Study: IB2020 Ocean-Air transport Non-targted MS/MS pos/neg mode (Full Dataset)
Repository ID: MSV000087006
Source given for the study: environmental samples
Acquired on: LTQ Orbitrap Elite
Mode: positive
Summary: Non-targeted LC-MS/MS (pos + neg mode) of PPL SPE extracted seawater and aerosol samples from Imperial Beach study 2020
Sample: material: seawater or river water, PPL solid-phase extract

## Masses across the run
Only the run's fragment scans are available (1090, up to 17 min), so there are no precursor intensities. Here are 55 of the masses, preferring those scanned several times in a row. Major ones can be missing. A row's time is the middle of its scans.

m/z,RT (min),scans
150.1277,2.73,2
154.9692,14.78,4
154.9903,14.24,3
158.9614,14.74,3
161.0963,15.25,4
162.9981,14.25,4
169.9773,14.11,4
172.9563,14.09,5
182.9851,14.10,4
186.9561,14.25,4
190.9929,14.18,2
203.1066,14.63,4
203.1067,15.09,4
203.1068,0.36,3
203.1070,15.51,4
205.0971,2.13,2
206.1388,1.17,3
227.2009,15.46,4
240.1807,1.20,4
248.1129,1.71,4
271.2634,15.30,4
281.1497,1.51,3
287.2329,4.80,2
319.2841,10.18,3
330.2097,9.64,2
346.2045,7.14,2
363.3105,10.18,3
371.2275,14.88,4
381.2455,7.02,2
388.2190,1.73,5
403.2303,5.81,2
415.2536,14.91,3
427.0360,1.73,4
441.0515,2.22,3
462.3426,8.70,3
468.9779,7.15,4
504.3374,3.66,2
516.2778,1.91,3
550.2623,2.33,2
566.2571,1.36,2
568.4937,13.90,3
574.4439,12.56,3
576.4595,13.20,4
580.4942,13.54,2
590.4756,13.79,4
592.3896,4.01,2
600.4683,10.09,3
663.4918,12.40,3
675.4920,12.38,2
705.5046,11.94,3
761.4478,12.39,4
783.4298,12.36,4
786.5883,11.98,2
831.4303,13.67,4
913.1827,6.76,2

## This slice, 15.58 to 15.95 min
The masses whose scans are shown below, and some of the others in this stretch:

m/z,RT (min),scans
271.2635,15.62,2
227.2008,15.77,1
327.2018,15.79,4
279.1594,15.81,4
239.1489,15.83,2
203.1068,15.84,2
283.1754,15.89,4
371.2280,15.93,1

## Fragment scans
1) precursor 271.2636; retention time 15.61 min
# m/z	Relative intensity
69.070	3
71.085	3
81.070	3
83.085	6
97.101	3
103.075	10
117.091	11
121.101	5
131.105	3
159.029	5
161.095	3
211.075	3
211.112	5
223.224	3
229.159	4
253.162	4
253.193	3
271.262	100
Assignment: The ion is C17H35O2+.

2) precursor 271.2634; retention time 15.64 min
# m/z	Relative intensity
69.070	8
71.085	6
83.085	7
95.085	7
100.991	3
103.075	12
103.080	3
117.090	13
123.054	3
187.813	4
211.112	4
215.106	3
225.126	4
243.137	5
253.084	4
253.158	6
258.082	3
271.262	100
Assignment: C17H35O2+; most likely C17H34O2 as [M+H]+. No structure assigned.

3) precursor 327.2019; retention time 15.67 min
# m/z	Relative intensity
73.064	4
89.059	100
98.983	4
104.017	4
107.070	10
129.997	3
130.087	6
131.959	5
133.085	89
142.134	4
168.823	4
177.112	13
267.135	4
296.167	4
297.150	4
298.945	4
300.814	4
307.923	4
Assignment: Likely heptaethylene glycol, OCCOCCOCCOCCOCCOCCOCCO or a close isomer (C14H30O8, [M+H]+).
Fragment ions:
89.059: C4H9O2+
107.070: C4H11O3+
133.085: C6H13O3+
177.112: C8H17O4+
Ranked candidates for C14H30O8 [M+H]+:
heptaethylene glycol, OCCOCCOCCOCCOCCOCCOCCO, p=43%
other, p=57%

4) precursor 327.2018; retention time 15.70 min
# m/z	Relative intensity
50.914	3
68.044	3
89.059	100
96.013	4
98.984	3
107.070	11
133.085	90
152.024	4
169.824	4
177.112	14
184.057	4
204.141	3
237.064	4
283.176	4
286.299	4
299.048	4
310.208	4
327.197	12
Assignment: Tentatively heptaethylene glycol, OCCOCCOCCOCCOCCOCCOCCO (C14H30O8, [M+H]+). Likely class: Organooxygen compounds.
Fragment ions:
89.059: C4H9O2+
107.070: C4H11O3+
133.085: C6H13O3+
177.112: C8H17O4+
327.197: C14H31O8+ (precursor)
Ranked candidates for C14H30O8 [M+H]+:
heptaethylene glycol, OCCOCCOCCOCCOCCOCCOCCO, p=55%
other, p=45%

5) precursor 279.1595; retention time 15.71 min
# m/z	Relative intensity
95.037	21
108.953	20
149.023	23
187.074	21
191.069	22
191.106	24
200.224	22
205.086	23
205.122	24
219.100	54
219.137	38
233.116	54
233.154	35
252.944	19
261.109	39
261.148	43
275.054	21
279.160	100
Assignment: C16H23O4+; most likely C16H22O4 as [M+H]+. No structure assigned.
Fragment ions:
149.023: C8H5O3+
191.069: C11H11O3+ (C5H12O lost)
191.106: C12H15O2+ (C4H8O2 lost)
205.086: C12H13O3+ (C4H10O lost)
205.122: C13H17O2+ (C3H6O2 lost)
219.100: C13H15O3+ (C3H8O lost)
219.137: C14H19O2+ (C2H4O2 lost)
233.116: C14H17O3+ (C2H6O lost)
261.148: C16H21O3+ (H2O lost)
279.160: C16H23O4+ (precursor)

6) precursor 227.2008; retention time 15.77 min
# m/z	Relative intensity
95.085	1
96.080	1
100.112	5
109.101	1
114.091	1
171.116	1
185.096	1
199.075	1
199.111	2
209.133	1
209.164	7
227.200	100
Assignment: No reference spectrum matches. No formula scored well. Low-mass fragments fit 109.101 C8H13+, 95.085 C7H11+.

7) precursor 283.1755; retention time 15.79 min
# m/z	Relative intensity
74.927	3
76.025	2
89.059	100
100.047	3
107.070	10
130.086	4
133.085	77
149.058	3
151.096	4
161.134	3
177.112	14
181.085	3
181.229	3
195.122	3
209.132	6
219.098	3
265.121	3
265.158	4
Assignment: Likely Hexaethylene glycol, OCCOCCOCCOCCOCCOCCO or a close isomer (C12H26O7, [M+H]+).
Fragment ions:
89.059: C4H9O2+
107.070: C4H11O3+
133.085: C6H13O3+
151.096: C6H15O4+
177.112: C8H17O4+
Ranked candidates for C12H26O7 [M+H]+:
Hexaethylene glycol, OCCOCCOCCOCCOCCOCCO, p=41%
other, p=59%

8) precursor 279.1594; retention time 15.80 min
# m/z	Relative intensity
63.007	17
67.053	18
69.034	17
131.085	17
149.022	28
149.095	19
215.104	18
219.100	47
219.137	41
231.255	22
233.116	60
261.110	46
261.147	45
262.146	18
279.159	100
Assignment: C16H23O4+; most likely C16H22O4 as [M+H]+. No structure assigned.
Fragment ions:
63.007: CH3O3+
67.053: C5H7+
69.034: C4H5O+
131.085: C10H11+
149.022: C8H5O3+
149.095: C10H13O+
219.137: C14H19O2+ (C2H4O2 lost)
233.116: C14H17O3+ (C2H6O lost)
261.147: C16H21O3+ (H2O lost)
279.159: C16H23O4+ (precursor)
Ranked candidates for C16H22O4 [M+H]+:
C=C(C)C(=O)OC1CC2CC1C1CC(OC(C)=O)CC21, p=7%
ethyl 3-[4-(3-ethoxy-3-oxopropyl)phenyl]propanoate, CCOC(=O)CCc1ccc(CCC(=O)OCC)cc1, p=5%
other, p=88%

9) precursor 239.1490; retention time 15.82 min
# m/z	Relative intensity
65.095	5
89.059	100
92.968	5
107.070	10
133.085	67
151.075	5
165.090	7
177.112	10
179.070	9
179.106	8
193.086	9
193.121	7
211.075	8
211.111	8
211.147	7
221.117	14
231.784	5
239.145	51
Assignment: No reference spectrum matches. Ranked ion formulas (unconfirmed): C10H23O6+, score 0.43. Low-mass fragments fit 133.085 C6H13O3+, 107.070 C4H11O3+, 89.059 C4H9O2+.

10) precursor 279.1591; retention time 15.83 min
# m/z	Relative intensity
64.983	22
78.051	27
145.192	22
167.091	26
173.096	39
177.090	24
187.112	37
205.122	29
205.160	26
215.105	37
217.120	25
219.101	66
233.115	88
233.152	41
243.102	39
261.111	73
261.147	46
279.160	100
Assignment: The ion is C16H23O4+.

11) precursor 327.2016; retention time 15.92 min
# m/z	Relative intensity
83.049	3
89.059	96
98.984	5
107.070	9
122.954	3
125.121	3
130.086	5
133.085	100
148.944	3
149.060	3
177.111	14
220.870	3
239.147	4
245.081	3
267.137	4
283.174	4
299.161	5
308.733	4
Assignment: Likely heptaethylene glycol, OCCOCCOCCOCCOCCOCCOCCO or a close isomer (C14H30O8, [M+H]+).
Fragment ions:
89.059: C4H9O2+
107.070: C4H11O3+
133.085: C6H13O3+
177.111: C8H17O4+
Ranked candidates for C14H30O8 [M+H]+:
heptaethylene glycol, OCCOCCOCCOCCOCCOCCOCCO, p=43%
other, p=57%

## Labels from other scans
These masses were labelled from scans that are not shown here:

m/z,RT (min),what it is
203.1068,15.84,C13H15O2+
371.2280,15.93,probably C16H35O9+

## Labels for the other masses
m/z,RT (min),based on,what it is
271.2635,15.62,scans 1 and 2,probably C17H34O2 [M+H]+
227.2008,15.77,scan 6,not assigned
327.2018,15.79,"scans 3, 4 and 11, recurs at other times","likely heptaethylene glycol or an isomer, C14H30O8 [M+H]+, usually a lab contaminant (perhaps background, or a peak's tail)"
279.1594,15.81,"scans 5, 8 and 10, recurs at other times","probably C16H22O4 [M+H]+ (perhaps background, or a peak's tail)"
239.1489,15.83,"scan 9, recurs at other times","not assigned (perhaps background, or a peak's tail)"
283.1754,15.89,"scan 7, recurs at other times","likely Hexaethylene glycol or an isomer, C12H26O7 [M+H]+, usually a lab contaminant (perhaps background, or a peak's tail)"